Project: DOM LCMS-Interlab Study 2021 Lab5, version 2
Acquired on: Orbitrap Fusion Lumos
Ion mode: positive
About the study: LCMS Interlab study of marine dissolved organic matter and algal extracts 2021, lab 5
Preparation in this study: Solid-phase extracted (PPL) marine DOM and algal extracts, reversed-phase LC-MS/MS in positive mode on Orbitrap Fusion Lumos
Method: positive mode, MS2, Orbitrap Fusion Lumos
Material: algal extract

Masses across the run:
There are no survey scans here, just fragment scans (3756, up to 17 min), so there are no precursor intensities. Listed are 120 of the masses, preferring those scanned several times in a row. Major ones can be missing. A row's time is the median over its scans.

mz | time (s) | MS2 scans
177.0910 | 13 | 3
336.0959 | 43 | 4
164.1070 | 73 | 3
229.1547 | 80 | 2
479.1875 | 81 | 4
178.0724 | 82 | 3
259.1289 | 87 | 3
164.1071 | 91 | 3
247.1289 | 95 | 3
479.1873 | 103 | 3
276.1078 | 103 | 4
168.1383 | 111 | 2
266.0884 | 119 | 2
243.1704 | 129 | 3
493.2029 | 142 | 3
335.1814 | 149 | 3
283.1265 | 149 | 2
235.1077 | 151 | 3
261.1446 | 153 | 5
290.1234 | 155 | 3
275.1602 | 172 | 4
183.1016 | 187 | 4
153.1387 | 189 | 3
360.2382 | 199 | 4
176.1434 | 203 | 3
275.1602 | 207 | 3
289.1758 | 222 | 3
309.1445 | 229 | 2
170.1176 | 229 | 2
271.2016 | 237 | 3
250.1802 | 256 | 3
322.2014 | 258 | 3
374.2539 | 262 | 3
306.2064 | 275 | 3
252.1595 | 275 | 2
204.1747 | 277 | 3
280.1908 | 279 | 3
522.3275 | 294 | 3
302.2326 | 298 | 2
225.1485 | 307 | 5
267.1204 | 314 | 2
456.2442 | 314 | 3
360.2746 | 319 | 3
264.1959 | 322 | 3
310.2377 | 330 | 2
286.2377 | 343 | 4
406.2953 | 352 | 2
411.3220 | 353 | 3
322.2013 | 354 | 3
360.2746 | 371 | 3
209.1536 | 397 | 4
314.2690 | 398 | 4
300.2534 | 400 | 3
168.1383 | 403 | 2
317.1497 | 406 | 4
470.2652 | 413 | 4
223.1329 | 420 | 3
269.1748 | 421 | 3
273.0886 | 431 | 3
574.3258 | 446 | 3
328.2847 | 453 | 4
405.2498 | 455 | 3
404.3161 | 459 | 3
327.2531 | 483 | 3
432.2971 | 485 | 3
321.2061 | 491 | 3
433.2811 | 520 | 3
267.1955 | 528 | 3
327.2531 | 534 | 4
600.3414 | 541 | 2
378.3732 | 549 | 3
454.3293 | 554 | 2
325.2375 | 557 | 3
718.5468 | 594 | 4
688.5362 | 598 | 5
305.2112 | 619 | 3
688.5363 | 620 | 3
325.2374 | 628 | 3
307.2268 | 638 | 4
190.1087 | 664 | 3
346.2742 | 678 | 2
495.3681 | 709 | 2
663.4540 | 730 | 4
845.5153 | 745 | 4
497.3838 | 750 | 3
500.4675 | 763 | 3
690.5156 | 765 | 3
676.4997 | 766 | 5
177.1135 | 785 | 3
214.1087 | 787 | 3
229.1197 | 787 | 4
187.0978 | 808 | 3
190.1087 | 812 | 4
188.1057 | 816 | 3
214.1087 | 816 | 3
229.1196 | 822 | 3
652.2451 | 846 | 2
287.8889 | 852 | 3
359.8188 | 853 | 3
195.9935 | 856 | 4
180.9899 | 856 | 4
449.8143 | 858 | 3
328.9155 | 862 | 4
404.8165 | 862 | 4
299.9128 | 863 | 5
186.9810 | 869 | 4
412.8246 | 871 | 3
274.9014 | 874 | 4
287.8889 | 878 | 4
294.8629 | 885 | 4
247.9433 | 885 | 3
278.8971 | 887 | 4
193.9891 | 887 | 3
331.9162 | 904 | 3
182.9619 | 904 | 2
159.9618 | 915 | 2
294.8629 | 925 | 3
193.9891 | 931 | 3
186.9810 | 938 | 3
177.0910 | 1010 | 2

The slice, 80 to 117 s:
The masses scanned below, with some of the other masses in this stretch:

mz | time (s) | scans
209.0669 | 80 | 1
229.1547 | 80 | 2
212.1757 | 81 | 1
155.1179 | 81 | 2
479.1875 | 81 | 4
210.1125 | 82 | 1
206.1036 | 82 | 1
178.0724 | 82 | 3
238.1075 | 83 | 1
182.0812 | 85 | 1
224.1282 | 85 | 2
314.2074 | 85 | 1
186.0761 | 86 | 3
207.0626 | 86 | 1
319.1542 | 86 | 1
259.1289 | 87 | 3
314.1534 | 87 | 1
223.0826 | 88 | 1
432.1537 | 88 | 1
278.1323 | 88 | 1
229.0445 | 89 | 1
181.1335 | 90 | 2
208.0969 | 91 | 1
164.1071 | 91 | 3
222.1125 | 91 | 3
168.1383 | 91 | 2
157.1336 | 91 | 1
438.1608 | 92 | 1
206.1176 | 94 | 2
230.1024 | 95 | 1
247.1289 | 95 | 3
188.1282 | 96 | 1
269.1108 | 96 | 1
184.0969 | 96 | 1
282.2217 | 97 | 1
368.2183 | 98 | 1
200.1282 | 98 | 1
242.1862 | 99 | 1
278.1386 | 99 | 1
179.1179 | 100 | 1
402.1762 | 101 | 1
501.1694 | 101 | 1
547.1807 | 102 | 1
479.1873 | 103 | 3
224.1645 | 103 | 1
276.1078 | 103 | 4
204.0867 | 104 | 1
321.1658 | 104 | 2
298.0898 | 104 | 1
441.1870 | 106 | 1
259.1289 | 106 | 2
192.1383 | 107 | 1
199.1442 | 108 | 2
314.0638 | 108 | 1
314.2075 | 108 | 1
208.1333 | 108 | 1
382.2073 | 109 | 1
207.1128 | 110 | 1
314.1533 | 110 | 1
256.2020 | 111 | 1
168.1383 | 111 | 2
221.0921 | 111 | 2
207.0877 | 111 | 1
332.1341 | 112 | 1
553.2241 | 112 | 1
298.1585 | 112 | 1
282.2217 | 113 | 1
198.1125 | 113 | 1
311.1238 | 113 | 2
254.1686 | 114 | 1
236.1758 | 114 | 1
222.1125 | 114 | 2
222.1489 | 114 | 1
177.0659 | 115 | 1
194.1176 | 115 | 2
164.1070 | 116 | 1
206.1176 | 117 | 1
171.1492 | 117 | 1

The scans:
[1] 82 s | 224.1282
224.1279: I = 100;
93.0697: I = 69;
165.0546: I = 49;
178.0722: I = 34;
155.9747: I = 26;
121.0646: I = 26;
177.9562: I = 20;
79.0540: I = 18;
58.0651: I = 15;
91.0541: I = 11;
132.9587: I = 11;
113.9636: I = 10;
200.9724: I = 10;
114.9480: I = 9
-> Ion formula C12H18NO3+; adduct and structure open. Confidence 1.00.
Peak formulas, by exact mass:
58.0651 C3H8N+ loss of C9H10O3
79.0540 C6H7+ loss of C6H11NO3
91.0541 C7H7+ loss of C5H11NO3
93.0697 C7H9+ loss of C5H9NO3
121.0646 C8H9O+ loss of C4H9NO2
165.0546 C9H9O3+ loss of C3H9N
224.1279 C12H18NO3+ precursor

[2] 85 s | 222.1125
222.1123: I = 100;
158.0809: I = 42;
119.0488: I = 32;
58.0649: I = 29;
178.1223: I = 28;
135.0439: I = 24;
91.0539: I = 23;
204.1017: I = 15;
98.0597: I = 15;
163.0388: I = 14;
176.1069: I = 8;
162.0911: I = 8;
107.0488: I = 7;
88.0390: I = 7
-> Ion formula C12H16NO3+; adduct and structure open. Confidence 1.00.
Peak formulas, by exact mass:
58.0649 C3H8N+ loss of C9H8O3
88.0390 C3H6NO2+ loss of C9H10O
91.0539 C7H7+ loss of C5H9NO3
98.0597 C5H8NO+ loss of C7H8O2
107.0488 C7H7O+ loss of C5H9NO2
119.0488 C8H7O+ loss of C4H9NO2
135.0439 C8H7O2+ loss of C4H9NO
158.0809 C7H12NO3+ loss of C5H4
162.0911 C10H12NO+ loss of C2H4O2
163.0388 C9H7O3+ loss of C3H9N
176.1069 C11H14NO+ loss of CH2O2
178.1223 C11H16NO+ loss of CO2
204.1017 C12H14NO2+ loss of H2O
222.1123 C12H16NO3+ precursor

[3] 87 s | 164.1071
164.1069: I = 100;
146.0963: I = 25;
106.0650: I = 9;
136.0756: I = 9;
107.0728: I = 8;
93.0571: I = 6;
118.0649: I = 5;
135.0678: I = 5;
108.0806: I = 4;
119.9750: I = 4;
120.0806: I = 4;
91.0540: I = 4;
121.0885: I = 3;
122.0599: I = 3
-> Ion formula C10H14NO+; adduct and structure open. Confidence 0.99.
Peak formulas, by exact mass:
91.0540 C7H7+ loss of C3H7NO
93.0571 C6H7N+•
106.0650 C7H8N+ loss of C3H6O
107.0728 C7H9N+•
108.0806 C7H10N+ loss of C3H4O
118.0649 C8H8N+ loss of C2H6O
120.0806 C8H10N+ loss of C2H4O
121.0885 C8H11N+•
122.0599 C7H8NO+ loss of C3H6
135.0678 C8H9NO+•
136.0756 C8H10NO+ loss of C2H4
146.0963 C10H12N+ loss of H2O
164.1069 C10H14NO+ precursor

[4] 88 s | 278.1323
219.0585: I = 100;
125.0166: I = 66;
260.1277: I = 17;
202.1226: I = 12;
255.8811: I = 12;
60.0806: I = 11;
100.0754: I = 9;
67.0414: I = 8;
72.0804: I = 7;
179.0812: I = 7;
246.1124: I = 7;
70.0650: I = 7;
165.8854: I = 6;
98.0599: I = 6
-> Precursor loses C3H9N to 219.0585. Formula candidates: C14H20N3OS+, score 0.63. The first would be C14H19N3OS as [M+H]+. If C14H20N3OS+: fragment formulas: 219.0585 C11H11N2OS+, 202.1226 C13H16NO+, 125.0166 C5H5N2S+, 100.0754 C5H10NO+, 98.0599 C5H8NO+, 72.0804 C4H10N+, 70.0650 C4H8N+, 60.0806 C3H10N+. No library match.

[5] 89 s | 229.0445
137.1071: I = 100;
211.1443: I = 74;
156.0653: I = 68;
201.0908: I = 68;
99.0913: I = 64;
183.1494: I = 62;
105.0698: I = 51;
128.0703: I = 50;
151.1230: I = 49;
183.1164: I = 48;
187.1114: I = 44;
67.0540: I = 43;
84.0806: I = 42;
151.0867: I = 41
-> Ion formula C7H6N6NaO2+; adduct and structure open. This ion alone may not settle the call.

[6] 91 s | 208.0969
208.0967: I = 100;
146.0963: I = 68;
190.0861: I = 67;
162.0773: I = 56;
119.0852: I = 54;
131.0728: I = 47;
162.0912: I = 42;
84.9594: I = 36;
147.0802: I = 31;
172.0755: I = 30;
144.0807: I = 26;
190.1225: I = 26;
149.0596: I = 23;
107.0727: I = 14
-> Likely formula C11H13NO3 ([M+H]+, ion C11H14NO3+). Confidence 0.83.
Peak formulas, by exact mass:
107.0727 C7H9N+•
119.0852 C9H11+ loss of C2H3NO3
131.0728 C9H9N+•
144.0807 C10H10N+ loss of CH2O2 + H2O
146.0963 C10H12N+ loss of CH2O3
147.0802 C10H11O+ loss of CH3NO2
149.0596 C9H9O2+ loss of C2H5NO
162.0912 C10H12NO+ loss of CH2O2
172.0755 C11H10NO+ loss of 2 H2O
190.0861 C11H12NO2+ loss of H2O
208.0967 C11H14NO3+ precursor

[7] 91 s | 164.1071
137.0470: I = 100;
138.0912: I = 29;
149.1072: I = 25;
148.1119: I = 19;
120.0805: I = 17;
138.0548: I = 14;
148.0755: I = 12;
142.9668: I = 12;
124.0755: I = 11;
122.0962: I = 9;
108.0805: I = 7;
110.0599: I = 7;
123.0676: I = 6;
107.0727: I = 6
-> Best ion formula, uncertain: C10H14NO+. Much of the strong signal is not assigned to this ion.

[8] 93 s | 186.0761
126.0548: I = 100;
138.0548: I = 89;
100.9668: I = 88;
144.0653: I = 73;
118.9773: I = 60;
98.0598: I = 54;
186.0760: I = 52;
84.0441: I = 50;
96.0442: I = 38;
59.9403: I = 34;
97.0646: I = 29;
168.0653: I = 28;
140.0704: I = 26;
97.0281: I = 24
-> Precursor loses H2O to 168.0653, C2H2O to 144.0653, CH2O2 to 140.0704, C2H4O2 to 126.0548. Low-mass fragments fit 168.0653 C8H10NO3+, 144.0653 C6H10NO3+, 140.0704 C7H10NO2+, 138.0548 C7H8NO2+, 126.0548 C6H8NO2+, 98.0598 C5H8NO+, 97.0646 C6H9O+, 97.0281 C5H5O2+, 96.0442 C5H6NO+, 84.0441 C4H6NO+. Commonly read as 84.0441 (glutamate or glutamine fragment), though other structures fit. No confident formula. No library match.

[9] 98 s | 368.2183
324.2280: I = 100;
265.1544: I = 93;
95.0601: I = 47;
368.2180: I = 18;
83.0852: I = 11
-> Precursor loses CO2 to 324.2280. Formula candidates: C18H30N3O5+, score 0.90. The first would be C18H29N3O5 as [M+H]+. If C18H30N3O5+: fragment formulas: 324.2280 C17H30N3O3+, 265.1544 C14H21N2O3+, 95.0601 C5H7N2+, 83.0852 C6H11+. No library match.

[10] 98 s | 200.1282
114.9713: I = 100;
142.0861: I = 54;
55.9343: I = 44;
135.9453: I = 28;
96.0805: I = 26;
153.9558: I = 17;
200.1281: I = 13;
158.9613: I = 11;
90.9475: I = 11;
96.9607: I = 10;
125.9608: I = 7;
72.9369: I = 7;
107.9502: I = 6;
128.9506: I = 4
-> Best ion formula, uncertain: C10H18NO3+. This spectrum alone may not be enough to confirm it. Much of the strong signal is not assigned to this ion.

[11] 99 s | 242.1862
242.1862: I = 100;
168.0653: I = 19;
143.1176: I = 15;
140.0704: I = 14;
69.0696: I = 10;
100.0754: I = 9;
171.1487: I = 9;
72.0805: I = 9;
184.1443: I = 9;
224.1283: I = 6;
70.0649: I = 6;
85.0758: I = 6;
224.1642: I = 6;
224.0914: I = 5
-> Low-mass fragments fit 171.1487 C9H19N2O+, 143.1176 C7H15N2O+, 140.0704 C7H10NO2+, 100.0754 C5H10NO+, 85.0758 C4H9N2+, 72.0805 C4H10N+, 70.0649 C4H8N+, 69.0696 C5H9+. Commonly read as 70.0649 (proline immonium), though other structures fit. No confident formula. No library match.

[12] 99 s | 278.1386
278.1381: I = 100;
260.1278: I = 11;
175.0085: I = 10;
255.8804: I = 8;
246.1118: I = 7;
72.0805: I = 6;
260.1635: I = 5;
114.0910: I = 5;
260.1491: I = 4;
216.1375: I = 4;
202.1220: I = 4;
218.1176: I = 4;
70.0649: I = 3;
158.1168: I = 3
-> Best ion formula, uncertain: C15H20NO4+. Confidence 0.80.
Peak formulas, by exact mass:
70.0649 C4H8N+
72.0805 C4H10N+
114.0910 C6H12NO+ loss of C9H8O3
158.1168 C8H16NO2+ loss of C7H4O2
202.1220 C13H16NO+ loss of C2H4O3
216.1375 C14H18NO+ loss of CH2O3
218.1176 C13H16NO2+ loss of C2H4O2
246.1118 C14H16NO3+ loss of CH4O
260.1278 C15H18NO3+ loss of H2O
278.1381 C15H20NO4+ precursor

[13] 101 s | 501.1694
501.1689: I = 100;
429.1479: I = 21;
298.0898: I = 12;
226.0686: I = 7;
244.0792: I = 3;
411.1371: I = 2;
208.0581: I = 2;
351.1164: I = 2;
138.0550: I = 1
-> [M+Na]+ of C19H30N2O12, probably (NAG)(anNAM)-None, CC(=O)NC1C(OC2C3COC(O3)C(NC(C)=O)C2OC(C)C(=O)O)OC(CO)C(O)C1O. Confidence 0.77.
Possible structures for C19H30N2O12 [M+Na]+ (probability):
77% (NAG)(anNAM)-None, CC(=O)NC1C(OC2C3COC(O3)C(NC(C)=O)C2OC(C)C(=O)O)OC(CO)C(O)C1O
23% other
Peak formulas, by exact mass:
138.0550 C7H8NO2+
208.0581 C8H11NNaO4+
226.0686 C8H13NNaO5+
244.0792 C8H15NNaO6+
298.0898 C11H17NNaO7+
351.1164 C14H20N2NaO7+ loss of C5H10O5
411.1371 C16H24N2NaO9+ loss of C3H6O3
429.1479 C16H26N2NaO10+ loss of C3H4O2
501.1689 C19H30N2NaO12+ precursor

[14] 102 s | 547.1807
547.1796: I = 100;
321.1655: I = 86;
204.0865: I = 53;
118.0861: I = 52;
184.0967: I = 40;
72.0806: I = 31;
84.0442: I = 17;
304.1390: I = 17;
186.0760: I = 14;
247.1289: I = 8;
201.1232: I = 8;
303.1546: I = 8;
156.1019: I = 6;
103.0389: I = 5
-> Low-mass fragments fit 156.1019 C8H14NO2+, 118.0861 C5H12NO2+, 103.0389 C4H7O3+, 84.0442 C4H6NO+, 72.0806 C4H10N+. Commonly read as 84.0442 (glutamate or glutamine fragment), though other structures fit. Formula candidates: C19H35N2O14S+, score 0.31. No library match.

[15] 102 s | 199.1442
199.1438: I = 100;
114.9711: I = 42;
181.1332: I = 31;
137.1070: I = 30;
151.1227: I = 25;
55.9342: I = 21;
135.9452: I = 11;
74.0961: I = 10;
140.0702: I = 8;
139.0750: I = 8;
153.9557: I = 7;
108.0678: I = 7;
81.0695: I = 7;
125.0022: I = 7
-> Best ion formula, uncertain: C10H19N2O2+. Confidence 0.65.
Peak formulas, by exact mass:
74.0961 C4H12N+ loss of C6H7NO2
81.0695 C6H9+ loss of C4H10N2O2
108.0678 C6H8N2+•
137.1070 C8H13N2+ loss of C2H6O2
139.0750 C8H11O2+ loss of C2H8N2
140.0702 C7H10NO2+ loss of C3H9N
151.1227 C9H15N2+ loss of CH4O2
181.1332 C10H17N2O+ loss of H2O
199.1438 C10H19N2O2+ precursor

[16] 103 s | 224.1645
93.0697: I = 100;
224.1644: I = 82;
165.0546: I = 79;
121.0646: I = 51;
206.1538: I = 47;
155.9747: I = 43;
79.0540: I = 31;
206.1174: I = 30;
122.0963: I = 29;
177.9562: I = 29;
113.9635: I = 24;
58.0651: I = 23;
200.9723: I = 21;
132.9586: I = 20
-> Best ion formula, uncertain: C13H22NO2+. This spectrum alone may not be enough to confirm it. Confidence 0.84.
Peak formulas, by exact mass:
58.0651 C3H8N+ loss of C10H14O2
79.0540 C6H7+ loss of C7H15NO2
93.0697 C7H9+ loss of C6H13NO2
121.0646 C8H9O+ loss of C5H13NO
122.0963 C8H12N+ loss of C5H10O2
206.1538 C13H20NO+ loss of H2O
224.1644 C13H22NO2+ precursor

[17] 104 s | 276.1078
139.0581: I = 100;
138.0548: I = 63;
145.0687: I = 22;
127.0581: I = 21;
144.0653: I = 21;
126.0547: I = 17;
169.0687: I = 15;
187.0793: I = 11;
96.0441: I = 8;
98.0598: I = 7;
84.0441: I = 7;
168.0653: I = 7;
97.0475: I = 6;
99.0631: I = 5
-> Ion formula C11H18NO7+; adduct and structure open. Much of the strong signal is not assigned to this ion.

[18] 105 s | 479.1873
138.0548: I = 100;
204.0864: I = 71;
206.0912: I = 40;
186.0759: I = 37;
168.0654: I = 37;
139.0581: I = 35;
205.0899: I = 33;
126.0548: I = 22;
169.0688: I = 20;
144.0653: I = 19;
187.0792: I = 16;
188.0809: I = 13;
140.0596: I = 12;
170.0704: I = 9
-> Elutes with scan 13, and together they fit one molecule, C19H30N2O12, as [M+Na]+ there and [M+H]+ here. Going by this scan only: Likely (NAG)(NAM)-None, CC(=O)NC1C(OC2C(CO)OC(O)C(NC(C)=O)C2OC(C)C(=O)O)OC(CO)C(O)C1O or a close isomer (C19H32N2O13, [M+H-H2O]+). This scan alone may not settle the call. Confidence 0.72.
Possible structures (probability):
13% (NAG)(NAM)-None, CC(=O)NC1C(OC2C(CO)OC(O)C(NC(C)=O)C2OC(C)C(=O)O)OC(CO)C(O)C1O as [M+H-H2O]+
4% (NAG)(anNAM)-None, CC(=O)NC1C(OC2C3COC(O3)C(NC(C)=O)C2OC(C)C(=O)O)OC(CO)C(O)C1O as [M+H]+
83% other
Peak formulas, by exact mass:
126.0548 C6H8NO2+
138.0548 C7H8NO2+
144.0653 C6H10NO3+
168.0654 C8H10NO3+
186.0759 C8H12NO4+
204.0864 C8H14NO5+

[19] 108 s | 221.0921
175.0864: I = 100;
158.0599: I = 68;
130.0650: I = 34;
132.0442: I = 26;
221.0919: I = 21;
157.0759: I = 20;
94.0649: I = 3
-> Tentatively Oxindolylalanine, NC(CC1C(=O)Nc2ccccc21)C(=O)O (C11H12N2O3, [M+H]+). Confidence 0.64.
Possible structures for C11H12N2O3 [M+H]+ (probability):
64% Oxindolylalanine, NC(CC1C(=O)Nc2ccccc21)C(=O)O
4% O=C(O)C1CC2c3ccccc3NOC2N1
4% 2-(3-amino-2-oxo-3,4-dihydro-1H-quinolin-4-yl)acetic acid, NC1C(=O)Nc2ccccc2C1CC(=O)O
3% O=C(O)C1CC2(O)c3ccccc3NC2N1
25% other
Peak formulas, by exact mass:
130.0650 C9H8N+ loss of C2H5NO3
132.0442 C8H6NO+ loss of C3H7NO2
157.0759 C10H9N2+ loss of CH2O2 + H2O
158.0599 C10H8NO+ loss of CH5NO2
175.0864 C10H11N2O+ loss of CH2O2
221.0919 C11H13N2O3+ precursor

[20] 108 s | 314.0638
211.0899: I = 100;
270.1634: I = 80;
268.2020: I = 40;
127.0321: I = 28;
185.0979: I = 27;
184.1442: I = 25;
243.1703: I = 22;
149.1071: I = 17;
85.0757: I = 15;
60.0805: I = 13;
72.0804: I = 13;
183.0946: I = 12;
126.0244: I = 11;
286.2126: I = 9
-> Best ion formula, uncertain: C11H17KNO7+. This ion alone may not settle the call.

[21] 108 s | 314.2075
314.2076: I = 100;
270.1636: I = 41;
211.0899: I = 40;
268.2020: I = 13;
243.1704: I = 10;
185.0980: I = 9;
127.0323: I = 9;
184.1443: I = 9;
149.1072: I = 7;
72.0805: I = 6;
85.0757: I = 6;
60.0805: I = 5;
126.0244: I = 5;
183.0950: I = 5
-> Best ion formula, uncertain: C15H28N3O4+. This spectrum alone may not be enough to confirm it.

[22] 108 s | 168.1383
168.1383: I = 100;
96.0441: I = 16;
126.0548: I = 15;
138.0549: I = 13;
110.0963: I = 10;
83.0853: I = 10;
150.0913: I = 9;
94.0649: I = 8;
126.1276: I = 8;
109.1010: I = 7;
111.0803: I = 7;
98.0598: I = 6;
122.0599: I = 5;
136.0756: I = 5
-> Likely formula C10H17NO ([M+H]+, ion C10H18NO+). Confidence 0.84.
Peak formulas, by exact mass:
83.0853 C6H11+ loss of C4H7NO
94.0649 C6H8N+ loss of C4H10O
96.0441 C5H6NO+ loss of C5H12
98.0598 C5H8NO+ loss of C5H10
109.1010 C8H13+ loss of C2H5NO
110.0963 C7H12N+ loss of C3H6O
111.0803 C7H11O+ loss of C3H7N
126.1276 C8H16N+ loss of C2H2O
168.1383 C10H18NO+ precursor

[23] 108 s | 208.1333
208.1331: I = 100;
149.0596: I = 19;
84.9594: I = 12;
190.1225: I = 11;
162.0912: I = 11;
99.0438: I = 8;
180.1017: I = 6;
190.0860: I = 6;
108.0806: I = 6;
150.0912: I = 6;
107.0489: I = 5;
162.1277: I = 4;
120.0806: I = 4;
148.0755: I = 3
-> Best ion formula, uncertain: C12H18NO2+. Confidence 0.82.
Peak formulas, by exact mass:
99.0438 C5H7O2+ loss of C7H11N
107.0489 C7H7O+ loss of C5H11NO
108.0806 C7H10N+ loss of C5H8O2
120.0806 C8H10N+ loss of C4H8O2
148.0755 C9H10NO+ loss of C3H8O
149.0596 C9H9O2+ loss of C3H9N
150.0912 C9H12NO+ loss of C3H6O
162.0912 C10H12NO+ loss of C2H6O
162.1277 C11H16N+ loss of CH2O2
180.1017 C10H14NO2+ loss of C2H4
190.1225 C12H16NO+ loss of H2O
208.1331 C12H18NO2+ precursor

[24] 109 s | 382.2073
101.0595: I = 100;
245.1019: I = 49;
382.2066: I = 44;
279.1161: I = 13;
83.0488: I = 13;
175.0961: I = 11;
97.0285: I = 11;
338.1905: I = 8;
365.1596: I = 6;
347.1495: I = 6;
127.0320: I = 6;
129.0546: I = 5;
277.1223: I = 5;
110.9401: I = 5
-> Low-mass fragments fit 101.0595 C5H9O2+, 97.0285 C5H5O2+, 83.0488 C5H7O+. Formula candidates: C16H32NO9+, score 0.40. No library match.

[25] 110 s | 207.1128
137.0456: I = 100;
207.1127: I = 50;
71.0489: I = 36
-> Best ion formula, uncertain: C11H15N2O2+.

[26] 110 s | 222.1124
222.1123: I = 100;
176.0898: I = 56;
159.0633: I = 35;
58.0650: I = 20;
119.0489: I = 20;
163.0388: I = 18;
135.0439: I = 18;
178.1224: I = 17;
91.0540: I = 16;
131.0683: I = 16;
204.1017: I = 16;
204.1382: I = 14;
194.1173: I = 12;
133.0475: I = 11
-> Best ion formula, uncertain: C12H16NO3+.

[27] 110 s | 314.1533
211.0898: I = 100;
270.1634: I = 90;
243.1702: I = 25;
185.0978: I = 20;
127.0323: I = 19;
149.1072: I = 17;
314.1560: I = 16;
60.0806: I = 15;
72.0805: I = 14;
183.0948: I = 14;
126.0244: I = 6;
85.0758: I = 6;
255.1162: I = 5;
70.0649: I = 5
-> Precursor loses CO2 to 270.1634. Formula candidates: C14H24N3O3S+, score 0.75. The first would be C14H23N3O3S as [M+H]+. If C14H24N3O3S+: fragment formulas: 270.1634 C13H24N3OS+, 255.1162 C12H19N2O2S+, 243.1702 C12H23N2O3+, 211.0898 C10H15N2OS+, 183.0948 C9H15N2S+, 149.1072 C9H13N2+, 127.0323 C5H7N2S+, 85.0758 C4H9N2+, 72.0805 C4H10N+, 70.0649 C4H8N+, 60.0806 C3H10N+. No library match.

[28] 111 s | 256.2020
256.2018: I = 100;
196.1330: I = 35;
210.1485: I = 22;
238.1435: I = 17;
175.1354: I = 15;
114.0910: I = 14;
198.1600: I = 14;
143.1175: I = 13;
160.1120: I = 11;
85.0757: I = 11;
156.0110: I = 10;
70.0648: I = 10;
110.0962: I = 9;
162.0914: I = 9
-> Low-mass fragments fit 143.1175 C7H15N2O+, 114.0910 C6H12NO+, 110.0962 C7H12N+, 85.0757 C4H9N2+, 70.0648 C4H8N+. Commonly read as 70.0648 (proline immonium), though other structures fit. No confident formula. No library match.

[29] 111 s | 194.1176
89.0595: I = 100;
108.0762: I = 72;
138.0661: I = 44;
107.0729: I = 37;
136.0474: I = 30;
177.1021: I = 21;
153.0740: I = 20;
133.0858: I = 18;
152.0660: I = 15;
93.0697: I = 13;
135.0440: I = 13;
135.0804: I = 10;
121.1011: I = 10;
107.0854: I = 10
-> Likely formula C11H15NO2 ([M+H]+, ion C11H16NO2+).

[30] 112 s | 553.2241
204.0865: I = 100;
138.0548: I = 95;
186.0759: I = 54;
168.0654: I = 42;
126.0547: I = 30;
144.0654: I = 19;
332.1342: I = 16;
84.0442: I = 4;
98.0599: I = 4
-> [M+H-H2O]+ of C22H38N2O15; a weak lead is beta-GalpNAc-(1->4)-[alpha-Fucp-(1->3)]-GlcpNAc, CC(=O)NC1C(OC2C(CO)OC(O)C(NC(C)=O)C2OC2OC(C)C(O)C(O)C2O)OC(CO)C(O)C1O or something close to it. Confidence 0.51. Class: Organooxygen compounds.
Peak formulas, by exact mass:
126.0547 C6H8NO2+
138.0548 C7H8NO2+
144.0654 C6H10NO3+
168.0654 C8H10NO3+
186.0759 C8H12NO4+
204.0865 C8H14NO5+
332.1342 C14H22NO8+

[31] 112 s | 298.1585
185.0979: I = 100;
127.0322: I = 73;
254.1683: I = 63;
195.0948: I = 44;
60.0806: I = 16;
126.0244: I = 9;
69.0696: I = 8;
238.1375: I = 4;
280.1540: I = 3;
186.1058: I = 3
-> Best ion formula, uncertain: C14H24N3O2S+. Confidence 0.77. Class: Carboxylic acids and derivatives.
Peak formulas, by exact mass:
60.0806 C3H10N+
69.0696 C5H9+
127.0322 C5H7N2S+ loss of C9H17NO2
195.0948 C10H15N2S+ loss of C4H9NO2
254.1683 C13H24N3S+ loss of CO2

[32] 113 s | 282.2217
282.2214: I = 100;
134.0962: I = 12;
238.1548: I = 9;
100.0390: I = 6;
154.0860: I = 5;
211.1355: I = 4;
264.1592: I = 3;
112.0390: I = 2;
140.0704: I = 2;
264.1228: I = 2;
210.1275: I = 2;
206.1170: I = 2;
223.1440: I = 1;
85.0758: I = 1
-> Best ion formula, uncertain: C20H28N+. This scan alone may not settle the call.

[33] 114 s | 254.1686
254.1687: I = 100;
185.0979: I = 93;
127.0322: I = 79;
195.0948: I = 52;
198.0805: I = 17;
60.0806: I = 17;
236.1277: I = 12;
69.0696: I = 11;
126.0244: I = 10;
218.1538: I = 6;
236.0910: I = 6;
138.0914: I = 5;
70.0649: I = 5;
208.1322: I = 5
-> Precursor loses C3H9N to 195.0948. Formula candidates: C13H24N3S+, score 0.62. The first would be C13H23N3S as [M+H]+. If C13H24N3S+: assigned ions: 195.0948 C10H15N2S+, 127.0322 C5H7N2S+, 70.0649 C4H8N+, 69.0696 C5H9+, 60.0806 C3H10N+. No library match.

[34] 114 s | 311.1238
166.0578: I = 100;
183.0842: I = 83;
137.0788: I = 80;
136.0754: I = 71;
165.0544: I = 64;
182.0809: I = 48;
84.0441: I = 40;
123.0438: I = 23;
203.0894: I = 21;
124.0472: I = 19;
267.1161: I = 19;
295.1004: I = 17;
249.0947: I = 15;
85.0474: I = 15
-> Likely Glutamyltyrosine, NC(CCC(=O)NC(Cc1ccc(O)cc1)C(=O)O)C(=O)O or a close isomer (C14H18N2O6, [M+H]+). Confidence 0.87. Class: Carboxylic acids and derivatives.
Possible structures for C14H18N2O6 [M+H]+ (probability):
30% Glutamyltyrosine, NC(CCC(=O)NC(Cc1ccc(O)cc1)C(=O)O)C(=O)O
70% other
Peak formulas, by exact mass:
84.0441 C4H6NO+
123.0438 C7H7O2+ loss of C7H12N2O4
136.0754 C8H10NO+ loss of C6H9NO5
165.0544 C9H9O3+ loss of C5H10N2O3
182.0809 C9H12NO3+ loss of C5H7NO3

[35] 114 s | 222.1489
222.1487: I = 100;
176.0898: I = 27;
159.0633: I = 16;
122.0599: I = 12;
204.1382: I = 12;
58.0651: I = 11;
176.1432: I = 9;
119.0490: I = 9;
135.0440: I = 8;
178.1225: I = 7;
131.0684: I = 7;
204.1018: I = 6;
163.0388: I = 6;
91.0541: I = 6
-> Best ion formula, uncertain: C13H20NO2+. Confidence 0.65.
Peak formulas, by exact mass:
58.0651 C3H8N+ loss of C10H12O2
91.0541 C7H7+ loss of C6H13NO2
119.0490 C8H7O+ loss of C5H13NO
122.0599 C7H8NO+ loss of C6H12O
135.0440 C8H7O2+ loss of C5H13N
176.1432 C12H18N+ loss of CH2O2
178.1225 C11H16NO+ loss of C2H4O
204.1382 C13H18NO+ loss of H2O
222.1487 C13H20NO2+ precursor

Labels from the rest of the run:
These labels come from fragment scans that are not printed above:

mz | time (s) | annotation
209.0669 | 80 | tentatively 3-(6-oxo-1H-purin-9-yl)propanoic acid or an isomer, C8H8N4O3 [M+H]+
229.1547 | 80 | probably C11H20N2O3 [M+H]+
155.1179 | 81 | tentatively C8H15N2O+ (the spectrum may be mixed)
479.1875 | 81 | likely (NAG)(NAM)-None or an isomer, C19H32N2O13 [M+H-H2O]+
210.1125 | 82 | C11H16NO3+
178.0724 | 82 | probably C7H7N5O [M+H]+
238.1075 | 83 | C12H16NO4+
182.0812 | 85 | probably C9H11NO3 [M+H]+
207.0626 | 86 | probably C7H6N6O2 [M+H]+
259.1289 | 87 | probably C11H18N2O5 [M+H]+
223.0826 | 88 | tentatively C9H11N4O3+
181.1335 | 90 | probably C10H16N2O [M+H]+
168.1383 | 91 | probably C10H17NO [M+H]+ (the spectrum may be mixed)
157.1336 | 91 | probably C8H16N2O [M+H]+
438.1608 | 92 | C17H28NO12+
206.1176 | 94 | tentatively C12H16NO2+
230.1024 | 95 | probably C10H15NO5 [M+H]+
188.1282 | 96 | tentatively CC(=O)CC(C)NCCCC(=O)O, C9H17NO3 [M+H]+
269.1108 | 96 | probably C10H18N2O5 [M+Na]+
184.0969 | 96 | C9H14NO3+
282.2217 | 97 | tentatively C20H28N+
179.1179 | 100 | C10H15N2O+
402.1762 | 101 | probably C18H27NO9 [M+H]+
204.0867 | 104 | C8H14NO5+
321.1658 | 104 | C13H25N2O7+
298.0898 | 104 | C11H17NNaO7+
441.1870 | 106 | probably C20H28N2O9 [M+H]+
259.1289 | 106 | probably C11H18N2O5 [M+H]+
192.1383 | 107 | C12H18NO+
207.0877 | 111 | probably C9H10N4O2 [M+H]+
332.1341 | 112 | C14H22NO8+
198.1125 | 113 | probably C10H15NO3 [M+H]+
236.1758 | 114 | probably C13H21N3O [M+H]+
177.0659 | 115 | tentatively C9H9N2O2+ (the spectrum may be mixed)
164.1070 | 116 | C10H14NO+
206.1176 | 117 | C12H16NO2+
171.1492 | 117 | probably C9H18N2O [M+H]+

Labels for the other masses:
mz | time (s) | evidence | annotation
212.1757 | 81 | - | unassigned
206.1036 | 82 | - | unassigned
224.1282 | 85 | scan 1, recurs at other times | C12H18NO3+ (perhaps background, or a peak's tail)
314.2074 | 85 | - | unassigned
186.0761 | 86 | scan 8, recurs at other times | unassigned (perhaps background, or a peak's tail)
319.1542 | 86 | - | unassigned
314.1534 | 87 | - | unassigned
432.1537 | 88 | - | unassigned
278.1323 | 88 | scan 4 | unassigned
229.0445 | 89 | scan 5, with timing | probably [M+Na]+ of the molecule that gives 207.0626 (C7H6N6O2)
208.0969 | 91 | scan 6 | probably C11H13NO3 [M+H]+
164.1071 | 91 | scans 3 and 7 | C10H14NO+
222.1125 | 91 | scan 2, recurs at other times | C12H16NO3+ (perhaps background, or a peak's tail)
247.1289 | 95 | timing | probably [M+NH4]+ of the molecule that gives 230.1024 (C10H15NO5)
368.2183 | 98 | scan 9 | unassigned
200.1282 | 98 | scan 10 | tentatively C10H18NO3+ (the spectrum may be mixed)
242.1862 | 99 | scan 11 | unassigned
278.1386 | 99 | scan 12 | tentatively C15H20NO4+
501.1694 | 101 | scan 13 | likely (NAG)(anNAM)-None, C19H30N2O12 [M+Na]+
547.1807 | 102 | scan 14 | unassigned
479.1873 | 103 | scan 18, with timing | likely (NAG)(NAM)-None or an isomer, C19H32N2O13 [M+H-H2O]+, though it may just be [M+H]+ of the molecule that gives 501.1694 (likely (NAG)(anNAM)-None)
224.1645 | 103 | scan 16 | tentatively C13H22NO2+
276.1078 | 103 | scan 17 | probably C11H18NO7+ (the spectrum may be mixed)
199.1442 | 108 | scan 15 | tentatively C10H19N2O2+
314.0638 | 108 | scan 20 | tentatively C11H17KNO7+
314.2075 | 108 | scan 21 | tentatively C15H28N3O4+
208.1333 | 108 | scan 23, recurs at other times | tentatively C12H18NO2+ (perhaps background, or a peak's tail)
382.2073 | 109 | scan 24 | unassigned
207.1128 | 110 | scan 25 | tentatively C11H15N2O2+
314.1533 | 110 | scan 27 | unassigned
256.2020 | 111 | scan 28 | unassigned
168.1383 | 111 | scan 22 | probably C10H17NO [M+H]+
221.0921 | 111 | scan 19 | tentatively Oxindolylalanine, C11H12N2O3 [M+H]+
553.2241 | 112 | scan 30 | tentatively beta-GalpNAc-(1->4)-[alpha-Fucp-(1->3)]-GlcpNAc or an isomer, C22H38N2O15 [M+H-H2O]+
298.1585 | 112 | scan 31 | tentatively C14H24N3O2S+
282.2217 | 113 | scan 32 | tentatively C20H28N+
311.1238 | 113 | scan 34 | likely Glutamyltyrosine or an isomer, C14H18N2O6 [M+H]+
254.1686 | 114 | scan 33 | unassigned
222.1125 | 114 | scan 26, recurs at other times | tentatively C12H16NO3+ (perhaps background, or a peak's tail)
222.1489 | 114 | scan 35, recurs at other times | tentatively C13H20NO2+ (perhaps background, or a peak's tail)
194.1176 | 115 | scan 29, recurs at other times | probably C11H15NO2 [M+H]+ (perhaps background, or a peak's tail)

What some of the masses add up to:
- At 86 s, 2 masses probably come from one molecule, C7H6N6O2: 207.0626 [M+H]+ and 229.0445 [M+Na]+.
- At 95 s, 2 masses probably come from one molecule, C10H15NO5: 230.1024 [M+H]+ and 247.1289 [M+NH4]+.